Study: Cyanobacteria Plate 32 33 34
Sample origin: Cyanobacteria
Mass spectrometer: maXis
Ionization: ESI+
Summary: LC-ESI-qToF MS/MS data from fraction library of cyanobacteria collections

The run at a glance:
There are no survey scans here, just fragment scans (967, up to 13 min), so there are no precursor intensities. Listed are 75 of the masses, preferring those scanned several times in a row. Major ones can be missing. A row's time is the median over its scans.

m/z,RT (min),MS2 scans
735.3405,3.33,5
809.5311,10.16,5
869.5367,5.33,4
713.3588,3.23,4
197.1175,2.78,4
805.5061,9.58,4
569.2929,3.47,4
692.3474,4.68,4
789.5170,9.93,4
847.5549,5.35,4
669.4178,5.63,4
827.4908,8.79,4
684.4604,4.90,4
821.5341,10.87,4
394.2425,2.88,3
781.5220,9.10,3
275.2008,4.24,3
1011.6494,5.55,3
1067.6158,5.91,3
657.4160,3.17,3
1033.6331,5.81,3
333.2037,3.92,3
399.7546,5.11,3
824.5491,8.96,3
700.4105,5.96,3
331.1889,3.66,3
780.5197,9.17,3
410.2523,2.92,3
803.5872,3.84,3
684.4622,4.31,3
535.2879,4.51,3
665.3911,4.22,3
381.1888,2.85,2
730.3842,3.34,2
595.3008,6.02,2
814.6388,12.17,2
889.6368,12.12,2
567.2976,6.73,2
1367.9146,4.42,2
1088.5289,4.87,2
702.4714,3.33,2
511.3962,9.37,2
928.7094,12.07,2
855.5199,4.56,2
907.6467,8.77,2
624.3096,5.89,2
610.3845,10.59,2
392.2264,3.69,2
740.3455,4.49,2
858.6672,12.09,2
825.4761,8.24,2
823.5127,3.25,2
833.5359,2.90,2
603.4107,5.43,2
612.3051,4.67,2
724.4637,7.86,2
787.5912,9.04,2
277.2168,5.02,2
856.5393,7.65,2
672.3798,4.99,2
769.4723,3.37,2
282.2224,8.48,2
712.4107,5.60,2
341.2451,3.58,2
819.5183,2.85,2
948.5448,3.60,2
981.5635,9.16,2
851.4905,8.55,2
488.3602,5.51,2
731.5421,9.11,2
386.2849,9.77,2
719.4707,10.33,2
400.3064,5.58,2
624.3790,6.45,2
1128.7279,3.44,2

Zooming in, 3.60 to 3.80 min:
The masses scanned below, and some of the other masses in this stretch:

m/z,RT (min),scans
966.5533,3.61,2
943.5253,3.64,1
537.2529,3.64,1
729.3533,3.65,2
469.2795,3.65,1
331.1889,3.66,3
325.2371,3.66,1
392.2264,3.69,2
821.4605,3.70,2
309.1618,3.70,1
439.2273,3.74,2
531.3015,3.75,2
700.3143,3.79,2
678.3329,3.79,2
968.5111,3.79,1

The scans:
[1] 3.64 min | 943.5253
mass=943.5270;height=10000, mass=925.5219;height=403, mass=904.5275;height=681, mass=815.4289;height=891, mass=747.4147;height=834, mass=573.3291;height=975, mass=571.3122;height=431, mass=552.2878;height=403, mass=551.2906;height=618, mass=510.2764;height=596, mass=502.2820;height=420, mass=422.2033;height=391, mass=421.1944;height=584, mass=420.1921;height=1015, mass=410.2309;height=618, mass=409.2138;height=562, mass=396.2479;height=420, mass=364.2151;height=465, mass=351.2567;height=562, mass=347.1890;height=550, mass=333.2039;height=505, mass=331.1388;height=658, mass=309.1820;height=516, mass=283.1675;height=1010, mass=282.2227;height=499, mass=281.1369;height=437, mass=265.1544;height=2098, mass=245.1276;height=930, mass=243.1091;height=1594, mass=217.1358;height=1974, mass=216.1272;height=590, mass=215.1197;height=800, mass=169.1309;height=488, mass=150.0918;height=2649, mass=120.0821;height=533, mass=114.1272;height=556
By mass alone: 150.0918 C9H12NO+, 114.1272 C7H16N+.

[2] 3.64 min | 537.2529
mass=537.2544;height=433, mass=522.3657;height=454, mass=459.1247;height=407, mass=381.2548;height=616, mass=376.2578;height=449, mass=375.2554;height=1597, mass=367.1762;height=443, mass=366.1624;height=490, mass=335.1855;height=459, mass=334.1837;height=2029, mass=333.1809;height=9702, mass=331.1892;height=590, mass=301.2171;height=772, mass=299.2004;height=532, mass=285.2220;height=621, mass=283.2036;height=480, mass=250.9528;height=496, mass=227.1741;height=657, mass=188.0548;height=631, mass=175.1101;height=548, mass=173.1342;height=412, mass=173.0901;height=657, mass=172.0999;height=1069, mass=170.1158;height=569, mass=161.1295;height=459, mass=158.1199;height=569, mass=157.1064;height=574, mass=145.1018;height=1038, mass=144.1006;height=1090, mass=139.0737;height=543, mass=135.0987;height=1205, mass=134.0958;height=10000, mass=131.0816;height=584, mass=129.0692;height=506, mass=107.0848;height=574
Likely formula C29H36N4O4S ([M+H]+, ion C29H37N4O4S+). (p = 0.85).
Ranked candidates for C29H36N4O4S [M+H]+:
  CC(O)C(=O)NC(C(=O)N(C)C(Cc1ccccc1)C(=O)NC(Cc1ccccc1)c1nccs1)C(C)C (in silico), p=0.08
  COCC(=O)NC(C(=O)N(C)C(Cc1ccccc1)C(=O)NC(Cc1ccccc1)c1nccs1)C(C)C (in silico), p=0.04
  other, p=0.88
Assigned peaks:
  107.0848 C8H11+
  129.0692 C10H9+
  131.0816 C5H11N2O2+
  134.0958 C9H12N+
  145.1018 C11H13+
  172.0999 C11H12N2+•
  227.1741 C12H23N2O2+
  285.2220 C20H29O+
  299.2004 C20H27O2+
  301.2171 C20H29O2+
  331.1892 C20H27O4+
  333.1809 C18H25N2O4+
  366.1624 C21H24N3OS+
  367.1762 C20H23N4O3+
  381.2548 C24H33N2O2+
  537.2544 C29H37N4O4S+ precursor

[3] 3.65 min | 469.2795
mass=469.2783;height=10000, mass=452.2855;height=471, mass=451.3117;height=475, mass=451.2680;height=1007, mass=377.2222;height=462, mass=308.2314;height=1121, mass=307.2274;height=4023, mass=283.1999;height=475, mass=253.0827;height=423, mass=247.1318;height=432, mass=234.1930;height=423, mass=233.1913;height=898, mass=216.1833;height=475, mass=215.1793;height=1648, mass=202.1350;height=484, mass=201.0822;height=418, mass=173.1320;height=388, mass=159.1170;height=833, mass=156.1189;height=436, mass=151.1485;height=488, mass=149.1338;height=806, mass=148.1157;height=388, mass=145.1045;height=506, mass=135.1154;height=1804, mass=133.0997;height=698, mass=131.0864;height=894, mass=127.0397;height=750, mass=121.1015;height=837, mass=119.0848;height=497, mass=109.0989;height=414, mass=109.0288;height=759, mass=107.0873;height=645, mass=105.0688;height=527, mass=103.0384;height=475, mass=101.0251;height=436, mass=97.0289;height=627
Best ion formula, uncertain: C25H41O8+. (p = 0.86).
Assigned peaks:
  97.0289 C5H5O2+
  103.0384 C4H7O3+
  105.0688 C8H9+
  109.0288 C6H5O2+
  119.0848 C9H11+
  121.1015 C9H13+
  127.0397 C6H7O3+
  131.0864 C10H11+
  151.1485 C11H19+
  159.1170 C12H15+
  173.1320 C13H17+
  202.1350 C14H18O+•
  215.1793 C16H23+
  233.1913 C16H25O+
  247.1318 C15H19O3+
  307.2274 C19H31O3+
  451.2680 C25H39O7+ (loss of H2O)
  469.2783 C25H41O8+ precursor

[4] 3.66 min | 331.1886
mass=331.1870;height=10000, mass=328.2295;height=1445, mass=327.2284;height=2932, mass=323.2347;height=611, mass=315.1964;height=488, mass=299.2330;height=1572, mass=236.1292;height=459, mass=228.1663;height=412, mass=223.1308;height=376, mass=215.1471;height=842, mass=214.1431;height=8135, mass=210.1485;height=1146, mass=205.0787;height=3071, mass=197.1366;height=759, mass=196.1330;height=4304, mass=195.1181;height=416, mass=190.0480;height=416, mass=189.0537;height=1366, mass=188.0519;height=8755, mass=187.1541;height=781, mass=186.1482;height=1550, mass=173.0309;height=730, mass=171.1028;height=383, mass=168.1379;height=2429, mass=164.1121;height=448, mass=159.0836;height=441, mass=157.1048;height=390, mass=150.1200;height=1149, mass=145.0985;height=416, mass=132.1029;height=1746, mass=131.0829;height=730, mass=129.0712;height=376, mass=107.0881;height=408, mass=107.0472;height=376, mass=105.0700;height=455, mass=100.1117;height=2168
Best ion formula, uncertain: C18H28NaO4+. The call may need more than this one scan. Some main peaks are unassigned, so the spectrum may be mixed.

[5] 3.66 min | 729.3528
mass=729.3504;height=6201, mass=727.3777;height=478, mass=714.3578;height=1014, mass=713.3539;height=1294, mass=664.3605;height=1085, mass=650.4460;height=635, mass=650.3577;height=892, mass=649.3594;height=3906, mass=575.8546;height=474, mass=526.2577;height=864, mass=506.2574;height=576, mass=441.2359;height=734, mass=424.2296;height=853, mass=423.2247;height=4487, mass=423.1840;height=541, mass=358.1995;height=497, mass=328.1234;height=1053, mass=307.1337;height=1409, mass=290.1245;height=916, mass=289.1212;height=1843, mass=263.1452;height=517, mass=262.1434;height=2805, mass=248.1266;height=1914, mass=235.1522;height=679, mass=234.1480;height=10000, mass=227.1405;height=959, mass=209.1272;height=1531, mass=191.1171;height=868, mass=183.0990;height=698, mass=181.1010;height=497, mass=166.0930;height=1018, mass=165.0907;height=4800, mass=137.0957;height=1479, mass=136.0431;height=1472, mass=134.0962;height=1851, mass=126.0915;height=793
C38H46FN8O6+ fits the precursor's mass; [M+H]+ of C38H45FN8O6. Structure not assigned.
Assigned peaks:
  126.0915 C7H12NO+
  134.0962 C9H12N+
  136.0431 C7H5FN2+•
  137.0957 C9H13O+
  165.0907 C10H13O2+
  664.3605 C38H46N7O4+ (loss of FNO2)
  729.3504 C38H46FN8O6+ precursor

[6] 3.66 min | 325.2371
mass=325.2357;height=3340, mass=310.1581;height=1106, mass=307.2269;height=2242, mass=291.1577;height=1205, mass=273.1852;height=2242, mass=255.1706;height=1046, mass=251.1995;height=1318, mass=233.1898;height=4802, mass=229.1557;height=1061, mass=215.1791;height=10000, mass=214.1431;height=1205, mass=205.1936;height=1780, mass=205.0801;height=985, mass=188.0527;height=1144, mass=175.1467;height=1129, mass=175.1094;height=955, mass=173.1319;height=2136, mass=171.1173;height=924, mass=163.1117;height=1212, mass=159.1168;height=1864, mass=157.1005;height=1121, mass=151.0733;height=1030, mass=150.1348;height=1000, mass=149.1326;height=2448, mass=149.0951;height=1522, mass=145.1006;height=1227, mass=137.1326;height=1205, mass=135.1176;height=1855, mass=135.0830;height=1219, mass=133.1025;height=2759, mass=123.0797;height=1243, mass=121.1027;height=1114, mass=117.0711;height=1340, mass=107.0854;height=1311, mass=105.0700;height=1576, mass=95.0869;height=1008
Likely the lipid MG 16:3 (C19H32O4, [M+H]+). (p = 0.73).
Assigned peaks:
  105.0700 C8H9+
  107.0854 C8H11+
  123.0797 C8H11O+
  135.1176 C10H15+
  137.1326 C10H17+
  145.1006 C11H13+
  149.0951 C10H13O+
  149.1326 C11H17+
  157.1005 C12H13+
  159.1168 C12H15+
  163.1117 C11H15O+
  171.1173 C13H15+
  173.1319 C13H17+
  205.1936 C15H25+
  215.1791 C16H23+
  233.1898 C16H25O+ (loss of C3H8O3)
  251.1995 C16H27O2+ (loss of C3H6O2)
  273.1852 C18H25O2+
  307.2269 C19H31O3+ (loss of H2O)
  325.2357 C19H33O4+ precursor

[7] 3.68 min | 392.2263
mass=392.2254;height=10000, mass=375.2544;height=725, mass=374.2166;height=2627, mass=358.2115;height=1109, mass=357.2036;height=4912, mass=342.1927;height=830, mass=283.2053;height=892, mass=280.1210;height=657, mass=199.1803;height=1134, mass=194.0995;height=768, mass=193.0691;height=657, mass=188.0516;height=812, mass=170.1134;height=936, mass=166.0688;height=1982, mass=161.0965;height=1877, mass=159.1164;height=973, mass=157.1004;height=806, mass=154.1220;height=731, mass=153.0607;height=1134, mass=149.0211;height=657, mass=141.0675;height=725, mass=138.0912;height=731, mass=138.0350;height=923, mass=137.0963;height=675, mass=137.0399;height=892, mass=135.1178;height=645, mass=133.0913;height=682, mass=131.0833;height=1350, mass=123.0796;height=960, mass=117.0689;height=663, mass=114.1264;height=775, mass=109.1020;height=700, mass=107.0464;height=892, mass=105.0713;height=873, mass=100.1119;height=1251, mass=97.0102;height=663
Best ion formula, uncertain: C22H34NO3S+. This scan alone may not settle the call. (p = 0.90).
Assigned peaks:
  97.0102 C5H5S+
  100.1119 C6H14N+
  109.1020 C8H13+
  117.0689 C9H9+
  123.0796 C8H11O+
  135.1178 C10H15+
  137.0963 C9H13O+
  138.0912 C8H12NO+
  153.0607 C8H11NS+•
  154.1220 C9H16NO+
  157.1004 C12H13+
  159.1164 C12H15+
  161.0965 C11H13O+
  166.0688 C9H12NS+
  188.0516 C11H10NS+
  193.0691 C11H13OS+
  194.0995 C11H16NS+
  283.2053 C20H27O+
  374.2166 C22H32NO2S+ (loss of H2O)
  392.2254 C22H34NO3S+ precursor

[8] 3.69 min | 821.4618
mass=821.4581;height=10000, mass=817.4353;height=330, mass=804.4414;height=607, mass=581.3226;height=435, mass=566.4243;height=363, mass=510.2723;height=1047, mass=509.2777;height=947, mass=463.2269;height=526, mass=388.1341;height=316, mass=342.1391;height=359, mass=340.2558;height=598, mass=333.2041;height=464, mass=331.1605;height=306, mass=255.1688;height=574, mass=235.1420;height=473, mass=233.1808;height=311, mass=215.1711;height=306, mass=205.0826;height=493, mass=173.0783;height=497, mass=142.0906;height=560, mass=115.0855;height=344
Best ion formula, uncertain: C42H66N6NaO7S+. This ion alone may not settle the call. (p = 0.61).
Assigned peaks:
  235.1420 C11H20N2NaO2+
  821.4581 C42H66N6NaO7S+ precursor

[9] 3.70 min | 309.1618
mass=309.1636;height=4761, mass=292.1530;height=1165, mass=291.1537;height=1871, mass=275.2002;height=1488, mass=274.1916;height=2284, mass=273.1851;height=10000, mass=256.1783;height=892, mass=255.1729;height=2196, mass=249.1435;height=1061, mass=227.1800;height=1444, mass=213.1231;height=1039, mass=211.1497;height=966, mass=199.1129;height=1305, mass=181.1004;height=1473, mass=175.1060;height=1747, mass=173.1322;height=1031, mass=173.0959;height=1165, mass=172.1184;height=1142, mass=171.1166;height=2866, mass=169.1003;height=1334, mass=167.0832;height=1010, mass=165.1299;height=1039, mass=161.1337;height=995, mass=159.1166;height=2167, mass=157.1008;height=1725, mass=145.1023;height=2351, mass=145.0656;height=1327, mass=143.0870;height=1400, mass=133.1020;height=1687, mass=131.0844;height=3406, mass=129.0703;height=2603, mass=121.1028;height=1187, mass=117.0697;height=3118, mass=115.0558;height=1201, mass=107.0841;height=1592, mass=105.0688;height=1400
Mass differences fit HCl to 273.1851. By mass alone: 173.1322 C13H17+, 171.1166 C13H15+, 159.1166 C12H15+, 157.1008 C12H13+, 133.1020 C10H13+, 129.0703 C10H9+, 117.0697 C9H9+. Ranked ion formulas (unconfirmed): C18H26ClO2+ 0.46.

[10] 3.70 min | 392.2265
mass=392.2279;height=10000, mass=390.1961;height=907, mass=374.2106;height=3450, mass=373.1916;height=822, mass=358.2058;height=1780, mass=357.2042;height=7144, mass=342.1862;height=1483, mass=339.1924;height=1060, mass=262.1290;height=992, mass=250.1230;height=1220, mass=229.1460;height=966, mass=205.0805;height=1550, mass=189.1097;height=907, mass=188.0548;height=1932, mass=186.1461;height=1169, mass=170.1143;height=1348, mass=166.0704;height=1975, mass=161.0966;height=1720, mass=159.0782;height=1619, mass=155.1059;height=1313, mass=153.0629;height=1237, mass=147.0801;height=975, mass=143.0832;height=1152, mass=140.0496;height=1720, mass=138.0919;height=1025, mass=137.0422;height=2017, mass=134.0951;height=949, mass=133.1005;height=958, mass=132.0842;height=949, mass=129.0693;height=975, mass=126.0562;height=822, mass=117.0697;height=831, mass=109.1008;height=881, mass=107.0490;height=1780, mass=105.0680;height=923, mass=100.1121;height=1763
Best ion formula, uncertain: C22H34NO3S+. This scan alone may not settle the call.

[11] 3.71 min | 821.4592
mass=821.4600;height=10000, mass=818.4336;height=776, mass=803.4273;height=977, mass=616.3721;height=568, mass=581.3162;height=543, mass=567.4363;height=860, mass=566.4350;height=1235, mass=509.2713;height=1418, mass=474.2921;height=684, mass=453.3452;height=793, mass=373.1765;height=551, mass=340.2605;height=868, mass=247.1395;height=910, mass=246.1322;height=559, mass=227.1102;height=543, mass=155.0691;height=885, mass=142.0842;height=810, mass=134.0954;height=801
Best ion formula, uncertain: C42H66N6NaO7S+. This ion alone may not settle the call. (p = 0.57).
Assigned peaks:
  134.0954 C9H12N+
  142.0842 C5H13NNaO2+
  247.1395 C9H19N4O4+
  821.4600 C42H66N6NaO7S+ precursor

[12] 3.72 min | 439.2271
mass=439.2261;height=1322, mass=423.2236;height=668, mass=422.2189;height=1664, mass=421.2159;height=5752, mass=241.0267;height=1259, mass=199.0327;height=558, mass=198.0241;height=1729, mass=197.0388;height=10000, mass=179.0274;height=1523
Mass differences fit H2O to 421.2159. Ranked ion formulas (unconfirmed): C22H35N2O5S+ 0.34.

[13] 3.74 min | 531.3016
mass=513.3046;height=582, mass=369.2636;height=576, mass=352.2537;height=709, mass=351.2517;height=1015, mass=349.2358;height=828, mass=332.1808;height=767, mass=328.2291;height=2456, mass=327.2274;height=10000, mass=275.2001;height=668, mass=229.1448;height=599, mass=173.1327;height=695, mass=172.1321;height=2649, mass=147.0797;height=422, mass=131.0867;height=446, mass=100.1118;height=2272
Best ion formula, uncertain: C28H43N4O4S+. (p = 0.61).
Assigned peaks:
  100.1118 C6H14N+
  147.0797 C10H11O+
  172.1321 C9H18NO2+
  275.2001 C18H27O2+
  327.2274 C17H31N2O4+
  369.2636 C22H33N4O+

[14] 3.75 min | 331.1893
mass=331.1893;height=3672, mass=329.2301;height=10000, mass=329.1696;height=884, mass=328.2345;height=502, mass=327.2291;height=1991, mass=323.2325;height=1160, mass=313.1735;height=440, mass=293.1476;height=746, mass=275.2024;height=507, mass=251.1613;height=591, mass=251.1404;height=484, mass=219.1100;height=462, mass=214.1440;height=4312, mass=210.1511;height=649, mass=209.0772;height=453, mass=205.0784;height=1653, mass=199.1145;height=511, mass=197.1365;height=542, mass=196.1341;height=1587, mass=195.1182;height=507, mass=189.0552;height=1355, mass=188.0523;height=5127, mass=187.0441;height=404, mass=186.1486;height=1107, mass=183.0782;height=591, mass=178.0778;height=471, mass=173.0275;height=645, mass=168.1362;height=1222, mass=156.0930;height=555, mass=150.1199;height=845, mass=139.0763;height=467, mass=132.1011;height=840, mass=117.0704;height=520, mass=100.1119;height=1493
Best ion formula, uncertain: C18H28NaO4+. This scan alone may not settle the call. Some main peaks are unassigned, so the spectrum may be mixed.

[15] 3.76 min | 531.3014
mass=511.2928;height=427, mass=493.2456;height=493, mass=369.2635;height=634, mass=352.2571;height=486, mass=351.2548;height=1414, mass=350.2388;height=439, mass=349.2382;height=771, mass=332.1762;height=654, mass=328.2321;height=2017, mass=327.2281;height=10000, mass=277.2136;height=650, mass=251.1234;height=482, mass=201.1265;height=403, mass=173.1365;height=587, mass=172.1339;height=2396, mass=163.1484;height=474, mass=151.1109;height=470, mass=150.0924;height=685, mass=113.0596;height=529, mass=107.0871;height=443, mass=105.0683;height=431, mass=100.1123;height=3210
Best ion formula, uncertain: C28H43N4O4S+. (p = 0.61).
Assigned peaks:
  100.1123 C6H14N+
  113.0596 C6H9O2+
  151.1109 C10H15O+
  163.1484 C12H19+
  172.1339 C9H18NO2+
  201.1265 C14H17O+
  277.2136 C13H29N2O4+
  327.2281 C17H31N2O4+
  369.2635 C22H33N4O+

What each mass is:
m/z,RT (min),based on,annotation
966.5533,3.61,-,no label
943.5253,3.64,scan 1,no label
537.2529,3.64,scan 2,probably C29H36N4O4S [M+H]+
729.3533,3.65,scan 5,probably C38H45FN8O6 [M+H]+
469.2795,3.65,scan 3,tentatively C25H41O8+
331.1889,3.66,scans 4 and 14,tentatively C18H28NaO4+ (the spectrum may be mixed)
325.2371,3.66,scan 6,"likely MG 16:3, C19H32O4 [M+H]+"
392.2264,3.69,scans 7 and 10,tentatively C22H34NO3S+
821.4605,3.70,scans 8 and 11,tentatively C42H66N6NaO7S+
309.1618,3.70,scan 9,no label
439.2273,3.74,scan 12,no label
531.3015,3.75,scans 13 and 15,tentatively C28H43N4O4S+
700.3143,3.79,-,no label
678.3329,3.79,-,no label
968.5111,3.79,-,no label